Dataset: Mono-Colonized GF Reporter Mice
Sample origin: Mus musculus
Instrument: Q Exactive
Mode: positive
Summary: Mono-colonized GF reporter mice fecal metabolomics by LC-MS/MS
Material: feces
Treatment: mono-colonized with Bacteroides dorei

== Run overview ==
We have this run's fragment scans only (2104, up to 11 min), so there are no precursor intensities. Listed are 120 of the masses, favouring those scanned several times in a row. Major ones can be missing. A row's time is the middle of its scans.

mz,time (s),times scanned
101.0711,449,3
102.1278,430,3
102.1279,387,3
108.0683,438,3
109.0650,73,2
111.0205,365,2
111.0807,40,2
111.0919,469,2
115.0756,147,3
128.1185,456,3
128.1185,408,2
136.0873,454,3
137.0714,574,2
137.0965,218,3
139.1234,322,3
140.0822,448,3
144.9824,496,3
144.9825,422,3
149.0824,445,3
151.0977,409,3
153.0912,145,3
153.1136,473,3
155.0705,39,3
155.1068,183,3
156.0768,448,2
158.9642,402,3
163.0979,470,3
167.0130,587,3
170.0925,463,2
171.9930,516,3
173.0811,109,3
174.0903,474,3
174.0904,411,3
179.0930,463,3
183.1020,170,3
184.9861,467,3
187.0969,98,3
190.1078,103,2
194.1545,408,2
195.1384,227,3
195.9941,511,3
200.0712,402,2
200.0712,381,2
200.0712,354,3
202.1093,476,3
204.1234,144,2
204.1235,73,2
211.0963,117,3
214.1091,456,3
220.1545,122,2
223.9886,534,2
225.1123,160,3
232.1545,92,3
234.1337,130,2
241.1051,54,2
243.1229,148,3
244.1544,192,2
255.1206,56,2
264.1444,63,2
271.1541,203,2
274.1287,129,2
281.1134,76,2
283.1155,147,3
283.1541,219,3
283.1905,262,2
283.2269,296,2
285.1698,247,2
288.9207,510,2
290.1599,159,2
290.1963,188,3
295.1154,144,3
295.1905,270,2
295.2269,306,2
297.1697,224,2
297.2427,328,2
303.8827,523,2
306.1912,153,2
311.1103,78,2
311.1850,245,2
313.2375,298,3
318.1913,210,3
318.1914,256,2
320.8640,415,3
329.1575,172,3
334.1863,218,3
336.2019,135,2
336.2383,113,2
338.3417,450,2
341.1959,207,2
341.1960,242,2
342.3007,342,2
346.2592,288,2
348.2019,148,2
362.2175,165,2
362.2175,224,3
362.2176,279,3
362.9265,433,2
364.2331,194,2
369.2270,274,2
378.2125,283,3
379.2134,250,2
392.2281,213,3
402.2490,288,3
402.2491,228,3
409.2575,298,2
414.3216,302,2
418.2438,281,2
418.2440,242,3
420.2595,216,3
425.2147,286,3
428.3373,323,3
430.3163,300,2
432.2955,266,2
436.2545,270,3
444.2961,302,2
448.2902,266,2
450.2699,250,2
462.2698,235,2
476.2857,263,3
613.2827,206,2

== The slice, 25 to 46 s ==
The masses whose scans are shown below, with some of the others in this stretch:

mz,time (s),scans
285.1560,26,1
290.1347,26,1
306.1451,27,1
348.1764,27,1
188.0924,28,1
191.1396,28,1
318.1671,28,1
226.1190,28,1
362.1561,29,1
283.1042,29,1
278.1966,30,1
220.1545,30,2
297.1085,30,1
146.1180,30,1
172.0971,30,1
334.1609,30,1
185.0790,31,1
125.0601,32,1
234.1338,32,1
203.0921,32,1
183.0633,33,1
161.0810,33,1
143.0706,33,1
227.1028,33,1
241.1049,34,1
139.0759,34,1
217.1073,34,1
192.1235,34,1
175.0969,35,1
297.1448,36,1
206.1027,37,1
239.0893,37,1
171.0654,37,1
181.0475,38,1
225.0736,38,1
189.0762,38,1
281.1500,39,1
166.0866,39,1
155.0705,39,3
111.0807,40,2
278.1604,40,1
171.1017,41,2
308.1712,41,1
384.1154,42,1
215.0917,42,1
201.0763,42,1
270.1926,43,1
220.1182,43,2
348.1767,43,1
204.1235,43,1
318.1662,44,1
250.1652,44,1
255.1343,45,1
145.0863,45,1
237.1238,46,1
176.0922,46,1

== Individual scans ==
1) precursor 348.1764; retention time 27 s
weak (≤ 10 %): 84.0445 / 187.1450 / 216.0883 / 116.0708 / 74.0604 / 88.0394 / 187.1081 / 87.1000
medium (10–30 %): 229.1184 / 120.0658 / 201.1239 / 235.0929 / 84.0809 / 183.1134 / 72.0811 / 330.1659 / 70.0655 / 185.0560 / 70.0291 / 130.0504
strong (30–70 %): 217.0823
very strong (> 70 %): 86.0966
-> [M+H]+ of C14H25N3O7; a weak lead is Ile-Asp-Thr, CCC(C)C(N)C(=O)NC(CC(=O)O)C(=O)NC(C(=O)O)C(C)O or something close to it.
Peaks: 330.1659: C14H24N3O6+ loss of H2O; 235.0929: C8H15N2O6+; 229.1184: C10H17N2O4+; 217.0823: C8H13N2O5+; 201.1239: C9H17N2O3+; 187.1450: C9H19N2O2+; 187.1081: C8H15N2O3+; 185.0560: C7H9N2O4+; 183.1134: C9H15N2O2+; 130.0504: C5H8NO3+; 120.0658: C4H10NO3+; 116.0708: C5H10NO2+; 88.0394: C3H6NO2+; 86.0966: C5H12N+; 84.0809: C5H10N+; 84.0445: C4H6NO+; 74.0604: C3H8NO+; 72.0811: C4H10N+; 70.0655: C4H8N+; 70.0291: C3H4NO+
Chance of each structure for C14H25N3O7 [M+H]+: Ile-Asp-Thr, CCC(C)C(N)C(=O)NC(CC(=O)O)C(=O)NC(C(=O)O)C(C)O: 0.35; Leu-Asp-Thr, CC(C)CC(N)C(=O)NC(CC(=O)O)C(=O)NC(C(=O)O)C(C)O: 0.05; not listed: 0.60

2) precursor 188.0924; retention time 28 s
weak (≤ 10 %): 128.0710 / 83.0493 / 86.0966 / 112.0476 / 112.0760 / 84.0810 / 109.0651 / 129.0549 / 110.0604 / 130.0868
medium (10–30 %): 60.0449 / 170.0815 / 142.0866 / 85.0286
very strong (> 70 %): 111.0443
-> Composition C8H14NO4+; not identified further.
Peaks: 170.0815: C8H12NO3+ loss of H2O; 142.0866: C7H12NO2+ loss of CH2O2; 129.0549: C6H9O3+ loss of C2H5NO; 128.0710: C6H10NO2+ loss of C2H4O2; 112.0760: C6H10NO+ loss of C2H4O3; 111.0443: C6H7O2+ loss of C2H7NO2; 109.0651: C7H9O+ loss of CH5NO3; 86.0966: C5H12N+; 85.0286: C4H5O2+; 84.0810: C5H10N+; 83.0493: C5H7O+; 60.0449: C2H6NO+

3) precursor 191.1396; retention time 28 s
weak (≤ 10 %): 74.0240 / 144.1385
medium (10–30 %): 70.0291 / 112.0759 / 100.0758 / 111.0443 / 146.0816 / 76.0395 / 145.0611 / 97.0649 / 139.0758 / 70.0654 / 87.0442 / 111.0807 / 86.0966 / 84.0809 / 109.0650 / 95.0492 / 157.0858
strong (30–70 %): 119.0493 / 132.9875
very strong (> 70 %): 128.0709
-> C8H19N2O3+; most likely C8H15NO3 as [M+NH4]+. No structure assigned.
Peaks: 146.0816: C6H12NO3+ loss of C2H7N; 128.0709: C6H10NO2+; 112.0759: C6H10NO+; 111.0807: C7H11O+; 109.0650: C7H9O+; 100.0758: C5H10NO+ loss of C3H9NO2; 97.0649: C6H9O+; 95.0492: C6H7O+; 87.0442: C4H7O2+; 86.0966: C5H12N+; 84.0809: C5H10N+; 76.0395: C2H6NO2+; 74.0240: C2H4NO2+; 70.0654: C4H8N+; 70.0291: C3H4NO+

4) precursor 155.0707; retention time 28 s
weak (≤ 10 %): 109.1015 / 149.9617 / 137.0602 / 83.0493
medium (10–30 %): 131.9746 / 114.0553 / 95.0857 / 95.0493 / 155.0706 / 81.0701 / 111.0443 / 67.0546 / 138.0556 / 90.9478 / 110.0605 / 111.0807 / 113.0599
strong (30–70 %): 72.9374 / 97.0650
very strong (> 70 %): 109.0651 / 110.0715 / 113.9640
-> Ion formula probably C8H11O3+.

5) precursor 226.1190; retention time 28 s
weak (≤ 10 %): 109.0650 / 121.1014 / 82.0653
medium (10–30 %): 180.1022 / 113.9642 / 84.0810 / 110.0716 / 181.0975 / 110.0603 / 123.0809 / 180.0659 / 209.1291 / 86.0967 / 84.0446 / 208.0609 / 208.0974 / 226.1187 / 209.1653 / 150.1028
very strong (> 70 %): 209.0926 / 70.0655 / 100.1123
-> Composition C10H16N3O3+; not identified further. Likely class: Carboxylic acids and derivatives.
Peaks: 226.1187: C10H16N3O3+ (precursor); 209.0926: C10H13N2O3+ loss of NH3; 181.0975: C9H13N2O2+ loss of CH3NO; 180.0659: C9H10NO3+ loss of CH6N2; 150.1028: C8H12N3+ loss of C2H4O3; 110.0716: C5H8N3+; 110.0603: C6H8NO+; 109.0650: C7H9O+; 100.1123: C6H14N+; 86.0967: C5H12N+; 84.0810: C5H10N+; 84.0446: C4H6NO+; 82.0653: C5H8N+; 70.0655: C4H8N+

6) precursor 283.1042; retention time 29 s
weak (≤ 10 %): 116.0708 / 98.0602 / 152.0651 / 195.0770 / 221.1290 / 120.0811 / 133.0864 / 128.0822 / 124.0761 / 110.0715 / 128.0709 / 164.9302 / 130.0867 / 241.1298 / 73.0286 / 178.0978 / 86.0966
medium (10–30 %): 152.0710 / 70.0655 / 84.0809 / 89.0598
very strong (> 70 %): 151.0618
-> C11H15N4O5+; most likely C11H14N4O5 as [M+H]+. No structure assigned.
Peaks: 195.0770: C9H11N2O3+ loss of C2H4N2O2; 152.0710: C8H10NO2+; 151.0618: C6H7N4O+; 128.0822: C5H10N3O+; 128.0709: C6H10NO2+; 124.0761: C7H10NO+; 120.0811: C8H10N+; 116.0708: C5H10NO2+; 110.0715: C5H8N3+; 98.0602: C5H8NO+; 89.0598: C4H9O2+; 84.0809: C5H10N+; 70.0655: C4H8N+

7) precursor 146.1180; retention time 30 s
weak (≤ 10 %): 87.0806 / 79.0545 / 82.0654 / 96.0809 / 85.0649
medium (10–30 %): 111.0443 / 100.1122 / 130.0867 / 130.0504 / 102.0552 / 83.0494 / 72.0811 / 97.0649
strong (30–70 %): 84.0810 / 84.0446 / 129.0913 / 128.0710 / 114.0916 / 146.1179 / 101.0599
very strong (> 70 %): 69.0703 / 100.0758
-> Composition C7H16NO2+; not identified further.
Peaks: 146.1179: C7H16NO2+ (precursor); 130.0867: C6H12NO2+ loss of CH4; 129.0913: C7H13O2+ loss of NH3; 114.0916: C6H12NO+ loss of CH4O; 102.0552: C4H8NO2+ loss of C3H8; 101.0599: C5H9O2+ loss of C2H7N; 100.1122: C6H14N+ loss of CH2O2; 100.0758: C5H10NO+ loss of C2H6O; 97.0649: C6H9O+; 96.0809: C6H10N+; 87.0806: C5H11O+ loss of C2H5NO; 85.0649: C5H9O+ loss of C2H7NO; 84.0810: C5H10N+ loss of C2H6O2; 84.0446: C4H6NO+; 83.0494: C5H7O+; 82.0654: C5H8N+; 79.0545: C6H7+; 72.0811: C4H10N+ loss of C3H6O2; 69.0703: C5H9+ loss of C2H7NO2

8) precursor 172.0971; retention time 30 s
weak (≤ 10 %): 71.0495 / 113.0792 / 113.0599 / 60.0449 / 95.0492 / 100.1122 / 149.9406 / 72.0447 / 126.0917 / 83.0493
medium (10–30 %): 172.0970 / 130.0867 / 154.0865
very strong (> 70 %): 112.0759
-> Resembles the [M+H-2H2O]+ spectrum of pantothenic acid (CC(C)(CO)C(O)C(=O)NCCC(=O)O, m/z 184.0968); the precursor differs by -C. 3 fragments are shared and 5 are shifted. Ion formula C8H14NO3+. The formula is firmer than the structure.
Peaks: 172.0970: C8H14NO3+ (precursor); 154.0865: C8H12NO2+ loss of H2O; 130.0867: C6H12NO2+ loss of C2H2O; 113.0599: C6H9O2+ loss of C2H5NO; 112.0759: C6H10NO+ loss of C2H4O2; 95.0492: C6H7O+ loss of C2H7NO2; 83.0493: C5H7O+ loss of C3H7NO2

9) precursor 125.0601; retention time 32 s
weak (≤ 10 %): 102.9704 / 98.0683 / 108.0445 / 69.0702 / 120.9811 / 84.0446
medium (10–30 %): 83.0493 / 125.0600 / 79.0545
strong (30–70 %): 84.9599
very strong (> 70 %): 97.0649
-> Composition C7H9O2+; not identified further.
Peaks: 125.0600: C7H9O2+ (precursor); 97.0649: C6H9O+ loss of CO; 83.0493: C5H7O+ loss of C2H2O; 79.0545: C6H7+ loss of CH2O2; 69.0702: C5H9+ loss of C2O2

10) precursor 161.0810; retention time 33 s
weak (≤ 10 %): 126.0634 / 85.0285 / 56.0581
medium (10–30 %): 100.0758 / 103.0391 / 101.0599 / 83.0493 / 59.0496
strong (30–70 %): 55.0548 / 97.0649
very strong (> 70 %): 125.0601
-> C7H13O4+; most likely C7H12O4 as [M+H]+. No structure assigned.
Peaks: 125.0601: C7H9O2+ loss of 2 H2O; 103.0391: C4H7O3+ loss of C3H6O; 101.0599: C5H9O2+ loss of C2H4O2; 97.0649: C6H9O+ loss of CH2O2 + H2O; 85.0285: C4H5O2+ loss of C3H8O2; 83.0493: C5H7O+ loss of C2H6O3; 59.0496: C3H7O+; 55.0548: C4H7+

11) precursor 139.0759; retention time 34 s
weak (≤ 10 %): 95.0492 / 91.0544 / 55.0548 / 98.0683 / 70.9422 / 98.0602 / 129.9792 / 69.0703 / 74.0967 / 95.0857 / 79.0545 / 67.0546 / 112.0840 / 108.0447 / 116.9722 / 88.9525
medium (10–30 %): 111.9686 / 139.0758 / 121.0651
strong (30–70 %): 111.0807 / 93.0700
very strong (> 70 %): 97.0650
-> Composition C8H11O2+; not identified further.
Peaks: 139.0758: C8H11O2+ (precursor); 121.0651: C8H9O+ loss of H2O; 111.0807: C7H11O+ loss of CO; 97.0650: C6H9O+ loss of C2H2O; 95.0857: C7H11+ loss of CO2; 95.0492: C6H7O+ loss of C2H4O; 93.0700: C7H9+ loss of CH2O2; 91.0544: C7H7+ loss of CH4O2; 79.0545: C6H7+ loss of C2H4O2; 69.0703: C5H9+ loss of C3H2O2; 67.0546: C5H7+ loss of C3H4O2; 55.0548: C4H7+ loss of C4H4O2

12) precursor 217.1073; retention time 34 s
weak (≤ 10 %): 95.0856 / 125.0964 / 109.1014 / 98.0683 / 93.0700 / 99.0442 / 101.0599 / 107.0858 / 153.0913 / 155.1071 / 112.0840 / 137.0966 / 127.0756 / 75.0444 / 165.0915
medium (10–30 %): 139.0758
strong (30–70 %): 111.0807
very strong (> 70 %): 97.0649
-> Composition C10H17O5+; not identified further.
Peaks: 139.0758: C8H11O2+ loss of C2H6O3; 125.0964: C8H13O+ loss of C2H4O4; 111.0807: C7H11O+; 109.1014: C8H13+; 107.0858: C8H11+; 101.0599: C5H9O2+; 99.0442: C5H7O2+; 97.0649: C6H9O+; 95.0856: C7H11+; 93.0700: C7H9+

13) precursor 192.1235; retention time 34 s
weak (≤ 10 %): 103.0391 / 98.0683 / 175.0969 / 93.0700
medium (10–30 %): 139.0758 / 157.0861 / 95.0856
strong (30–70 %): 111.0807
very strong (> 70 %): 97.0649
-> C8H18NO4+; most likely C8H14O4 as [M+NH4]+. No structure assigned.
Peaks: 175.0969: C8H15O4+ loss of NH3; 157.0861: C8H13O3+ loss of H2O + NH3; 139.0758: C8H11O2+ loss of 2 H2O + NH3; 111.0807: C7H11O+; 103.0391: C4H7O3+ loss of C4H11NO; 97.0649: C6H9O+; 95.0856: C7H11+

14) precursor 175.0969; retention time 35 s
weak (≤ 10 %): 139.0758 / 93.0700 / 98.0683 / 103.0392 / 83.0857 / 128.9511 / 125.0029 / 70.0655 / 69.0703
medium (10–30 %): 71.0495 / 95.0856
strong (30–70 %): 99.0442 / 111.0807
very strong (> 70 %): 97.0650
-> Elutes with scan 13, and together they fit one molecule, C8H14O4, as [M+NH4]+ there and [M+H]+ here. So this ion is probably C8H15O4+.
Peaks: 139.0758: C8H11O2+ loss of 2 H2O; 111.0807: C7H11O+ loss of CH2O2 + H2O; 103.0392: C4H7O3+ loss of C4H8O; 99.0442: C5H7O2+ loss of C3H8O2; 97.0650: C6H9O+ loss of C2H6O3; 95.0856: C7H11+ loss of CH4O4; 93.0700: C7H9+; 83.0857: C6H11+ loss of C2H4O4; 71.0495: C4H7O+

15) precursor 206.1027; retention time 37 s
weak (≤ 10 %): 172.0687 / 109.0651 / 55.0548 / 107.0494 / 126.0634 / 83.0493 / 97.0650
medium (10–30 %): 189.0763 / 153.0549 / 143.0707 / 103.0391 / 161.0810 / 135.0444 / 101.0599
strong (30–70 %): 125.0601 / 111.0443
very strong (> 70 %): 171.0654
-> C8H16NO5+; most likely C8H12O5 as [M+NH4]+. No structure assigned.
Peaks: 189.0763: C8H13O5+ loss of NH3; 171.0654: C8H11O4+ loss of H2O + NH3; 161.0810: C7H13O4+ loss of CH3NO; 153.0549: C8H9O3+ loss of 2 H2O + NH3; 143.0707: C7H11O3+ loss of CH5NO2; 135.0444: C8H7O2+; 125.0601: C7H9O2+; 111.0443: C6H7O2+; 109.0651: C7H9O+; 107.0494: C7H7O+; 103.0391: C4H7O3+; 101.0599: C5H9O2+; 83.0493: C5H7O+; 55.0548: C4H7+

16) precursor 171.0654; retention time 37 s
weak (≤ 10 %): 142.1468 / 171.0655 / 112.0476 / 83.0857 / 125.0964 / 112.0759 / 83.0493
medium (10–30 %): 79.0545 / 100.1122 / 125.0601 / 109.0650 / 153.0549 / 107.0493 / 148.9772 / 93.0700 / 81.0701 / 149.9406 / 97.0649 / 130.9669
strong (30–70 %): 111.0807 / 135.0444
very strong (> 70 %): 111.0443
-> Comes out with scan 15, and together they fit one molecule, C8H12O5, as [M+NH4]+ there and [M+H-H2O]+ here. So this ion is probably C8H11O4+.
Peaks: 171.0655: C8H11O4+ (precursor); 153.0549: C8H9O3+ loss of H2O; 135.0444: C8H7O2+ loss of 2 H2O; 125.0601: C7H9O2+ loss of CH2O2; 111.0443: C6H7O2+ loss of C2H4O2; 109.0650: C7H9O+ loss of CH2O3; 107.0493: C7H7O+ loss of CH2O2 + H2O; 97.0649: C6H9O+ loss of C2H2O3; 93.0700: C7H9+ loss of CH2O4; 83.0857: C6H11+ loss of C2O4; 83.0493: C5H7O+ loss of C3H4O3; 81.0701: C6H9+ loss of C2H2O4; 79.0545: C6H7+ loss of C2H4O4

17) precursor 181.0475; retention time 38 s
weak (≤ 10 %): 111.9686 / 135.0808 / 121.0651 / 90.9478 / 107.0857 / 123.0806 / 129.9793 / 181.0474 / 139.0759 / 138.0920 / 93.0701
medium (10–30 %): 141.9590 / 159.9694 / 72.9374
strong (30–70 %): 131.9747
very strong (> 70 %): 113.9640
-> Ion formula probably C7H10NaO4+. Another ion of the same compound would help confirm this. Some main peaks are unassigned, so the spectrum may be mixed.

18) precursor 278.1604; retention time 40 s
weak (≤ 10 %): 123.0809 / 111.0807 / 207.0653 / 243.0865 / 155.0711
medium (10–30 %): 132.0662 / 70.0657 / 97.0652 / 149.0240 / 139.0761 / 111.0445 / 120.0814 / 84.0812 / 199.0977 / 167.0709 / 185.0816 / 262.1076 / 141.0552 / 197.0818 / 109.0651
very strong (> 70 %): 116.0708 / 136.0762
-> Ion formula probably C12H24NO6+.
Peaks: 199.0977: C10H15O4+; 197.0818: C10H13O4+; 185.0816: C9H13O4+; 167.0709: C9H11O3+; 149.0240: C8H5O3+; 141.0552: C7H9O3+; 139.0761: C8H11O2+; 136.0762: C8H10NO+; 132.0662: C5H10NO3+; 120.0814: C8H10N+; 116.0708: C5H10NO2+; 111.0807: C7H11O+; 111.0445: C6H7O2+; 109.0651: C7H9O+; 97.0652: C6H9O+; 84.0812: C5H10N+; 70.0657: C4H8N+

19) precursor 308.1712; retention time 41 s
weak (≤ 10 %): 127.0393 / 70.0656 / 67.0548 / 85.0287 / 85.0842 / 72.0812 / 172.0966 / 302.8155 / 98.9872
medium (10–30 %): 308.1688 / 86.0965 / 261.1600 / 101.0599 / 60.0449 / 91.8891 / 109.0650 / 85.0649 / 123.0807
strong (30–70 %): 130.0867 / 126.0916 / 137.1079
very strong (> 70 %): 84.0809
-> Ion formula probably C13H26NO7+. The call may need more than this one scan.
Peaks: 308.1688: C13H26NO7+ (precursor); 172.0966: C8H14NO3+; 127.0393: C6H7O3+; 109.0650: C7H9O+; 101.0599: C5H9O2+; 85.0649: C5H9O+; 85.0287: C4H5O2+; 67.0548: C5H7+

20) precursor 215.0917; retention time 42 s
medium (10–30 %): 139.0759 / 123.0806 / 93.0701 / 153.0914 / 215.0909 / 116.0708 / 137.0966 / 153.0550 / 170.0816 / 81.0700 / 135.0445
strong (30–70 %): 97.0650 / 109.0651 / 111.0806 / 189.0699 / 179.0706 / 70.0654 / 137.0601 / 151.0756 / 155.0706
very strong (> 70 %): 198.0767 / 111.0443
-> Precursor loses 2 H2O to 179.0706, C2H4O2 to 155.0706, CH2O2 + H2O to 151.0756. Fragments with one fitting formula: 170.0816 C8H12NO3+, 155.0706 C8H11O3+, 153.0550 C8H9O3+, 111.0806 C7H11O+, 111.0443 C6H7O2+, 109.0651 C7H9O+, 97.0650 C6H9O+, 93.0701 C7H9+, 81.0700 C6H9+, 70.0654 C4H8N+.

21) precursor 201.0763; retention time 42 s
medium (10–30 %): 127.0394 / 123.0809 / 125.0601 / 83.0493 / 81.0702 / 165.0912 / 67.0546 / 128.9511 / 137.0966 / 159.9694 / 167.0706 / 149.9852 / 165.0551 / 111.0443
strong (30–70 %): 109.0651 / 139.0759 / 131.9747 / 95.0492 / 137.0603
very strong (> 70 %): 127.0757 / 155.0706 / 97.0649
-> Precursor ion composition C9H13O5+; no structure assigned.
Peaks: 165.0551: C9H9O3+ loss of 2 H2O; 155.0706: C8H11O3+ loss of CH2O2; 139.0759: C8H11O2+ loss of CH2O3; 137.0603: C8H9O2+ loss of CH2O2 + H2O; 127.0757: C7H11O2+ loss of C2H2O3; 127.0394: C6H7O3+ loss of C3H6O2; 125.0601: C7H9O2+ loss of C2H4O3; 111.0443: C6H7O2+ loss of C3H6O3; 109.0651: C7H9O+ loss of C2H4O4; 97.0649: C6H9O+; 95.0492: C6H7O+; 83.0493: C5H7O+; 81.0702: C6H9+; 67.0546: C5H7+

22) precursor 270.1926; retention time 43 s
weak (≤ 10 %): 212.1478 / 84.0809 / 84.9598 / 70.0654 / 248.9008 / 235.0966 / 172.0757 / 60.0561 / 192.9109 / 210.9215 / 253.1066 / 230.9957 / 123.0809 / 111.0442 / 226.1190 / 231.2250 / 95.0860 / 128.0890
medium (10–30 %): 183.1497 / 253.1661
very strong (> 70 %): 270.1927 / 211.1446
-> C12H24N5O2+; most likely C12H23N5O2 as [M+H]+. No structure assigned.
Peaks: 270.1927: C12H24N5O2+ (precursor); 253.1661: C12H21N4O2+ loss of NH3; 211.1446: C11H19N2O2+ loss of CH5N3; 183.1497: C10H19N2O+ loss of C2H5N3O; 84.0809: C5H10N+; 70.0654: C4H8N+
Chance of each structure for C12H23N5O2 [M+H]+: cyclo(L-Leu-Arg), CC(C)CC1NC(=O)C(CCCNC(=N)N)NC1=O: 0.36; CCC(C)C1NC(=O)C(CCCNC(=N)N)NC1=O (in silico): 0.08; not listed: 0.56

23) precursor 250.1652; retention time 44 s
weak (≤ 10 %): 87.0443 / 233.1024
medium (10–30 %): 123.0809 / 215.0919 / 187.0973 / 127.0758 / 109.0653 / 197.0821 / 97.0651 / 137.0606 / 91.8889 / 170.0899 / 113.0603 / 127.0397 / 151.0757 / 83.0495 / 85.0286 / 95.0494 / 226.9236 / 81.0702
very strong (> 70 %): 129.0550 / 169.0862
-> C11H24NO5+; most likely C11H20O5 as [M+NH4]+. No structure assigned.
Peaks: 187.0973: C9H15O4+; 169.0862: C9H13O3+; 151.0757: C9H11O2+; 137.0606: C8H9O2+; 129.0550: C6H9O3+; 127.0758: C7H11O2+; 127.0397: C6H7O3+; 113.0603: C6H9O2+; 109.0653: C7H9O+; 97.0651: C6H9O+; 95.0494: C6H7O+; 87.0443: C4H7O2+; 85.0286: C4H5O2+; 83.0495: C5H7O+; 81.0702: C6H9+

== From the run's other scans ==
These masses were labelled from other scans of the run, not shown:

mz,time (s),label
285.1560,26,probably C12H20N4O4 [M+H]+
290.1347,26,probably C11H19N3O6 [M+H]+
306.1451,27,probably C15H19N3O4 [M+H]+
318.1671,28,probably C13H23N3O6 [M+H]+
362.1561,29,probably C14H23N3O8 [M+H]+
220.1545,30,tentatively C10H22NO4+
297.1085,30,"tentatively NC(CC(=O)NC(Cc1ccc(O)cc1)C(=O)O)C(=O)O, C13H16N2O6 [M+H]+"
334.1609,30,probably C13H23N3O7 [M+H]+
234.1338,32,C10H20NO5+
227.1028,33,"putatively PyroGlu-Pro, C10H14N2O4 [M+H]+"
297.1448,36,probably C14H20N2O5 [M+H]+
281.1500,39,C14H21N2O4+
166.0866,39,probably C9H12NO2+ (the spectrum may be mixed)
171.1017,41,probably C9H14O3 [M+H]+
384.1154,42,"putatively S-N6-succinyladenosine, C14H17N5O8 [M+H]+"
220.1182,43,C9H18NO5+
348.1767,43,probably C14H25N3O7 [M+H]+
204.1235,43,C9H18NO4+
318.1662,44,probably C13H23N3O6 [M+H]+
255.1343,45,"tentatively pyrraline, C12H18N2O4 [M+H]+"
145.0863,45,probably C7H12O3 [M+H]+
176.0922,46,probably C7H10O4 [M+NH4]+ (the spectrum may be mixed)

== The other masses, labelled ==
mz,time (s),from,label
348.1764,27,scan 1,"tentatively Ile-Asp-Thr or an isomer, C14H25N3O7 [M+H]+"
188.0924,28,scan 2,C8H14NO4+
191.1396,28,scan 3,probably C8H15NO3 [M+NH4]+
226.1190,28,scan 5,C10H16N3O3+
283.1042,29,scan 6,probably C11H14N4O5 [M+H]+
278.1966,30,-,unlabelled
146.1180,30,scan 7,C7H16NO2+
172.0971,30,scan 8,C8H14NO3+
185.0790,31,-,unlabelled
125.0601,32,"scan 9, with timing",probably [M+H-2H2O]+ of the molecule that gives 161.0810 (C7H12O4)
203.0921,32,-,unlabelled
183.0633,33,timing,probably [M+Na]+ of the molecule that gives 161.0810 (C7H12O4)
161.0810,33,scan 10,probably C7H12O4 [M+H]+
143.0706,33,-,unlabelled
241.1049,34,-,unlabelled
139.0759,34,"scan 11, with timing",probably [M+H-2H2O]+ of the molecule that gives 175.0969 (C8H14O4)
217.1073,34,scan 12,C10H17O5+
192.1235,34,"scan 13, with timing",probably [M+NH4]+ of the molecule that gives 175.0969 (C8H14O4)
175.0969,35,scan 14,probably C8H14O4 [M+H]+
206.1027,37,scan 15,probably C8H12O5 [M+NH4]+
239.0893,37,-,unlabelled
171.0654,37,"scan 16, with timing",probably [M+H-H2O]+ of the molecule that gives 206.1027 (C8H12O5)
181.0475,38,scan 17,tentatively C7H10NaO4+ (the spectrum may be mixed)
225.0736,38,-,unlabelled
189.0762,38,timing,probably [M+H]+ of the molecule that gives 206.1027 (C8H12O5)
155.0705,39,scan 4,tentatively C8H11O3+
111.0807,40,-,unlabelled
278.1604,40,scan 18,tentatively C12H24NO6+
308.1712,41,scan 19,tentatively C13H26NO7+
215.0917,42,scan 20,unlabelled
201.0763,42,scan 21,C9H13O5+
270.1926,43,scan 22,probably C12H23N5O2 [M+H]+
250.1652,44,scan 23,probably C11H20O5 [M+NH4]+
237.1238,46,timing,probably [M+H-H2O]+ of the molecule that gives 255.1343 (tentatively pyrraline)

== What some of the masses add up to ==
- At 33 s, 3 masses probably come from one molecule, C7H12O4: 161.0810 [M+H]+, 183.0633 [M+Na]+ and 125.0601 [M+H-2H2O]+.
- At 35 s, 3 masses probably come from one molecule, C8H14O4: 175.0969 [M+H]+, 192.1235 [M+NH4]+ and 139.0759 [M+H-2H2O]+.
- At 37 s, 3 masses probably come from one molecule, C8H12O5: 206.1027 [M+NH4]+, 189.0762 [M+H]+ and 171.0654 [M+H-H2O]+.
- At 45 s, 2 masses probably come from one molecule, tentatively pyrraline (C12H18N2O4): 255.1343 [M+H]+ and 237.1238 [M+H-H2O]+.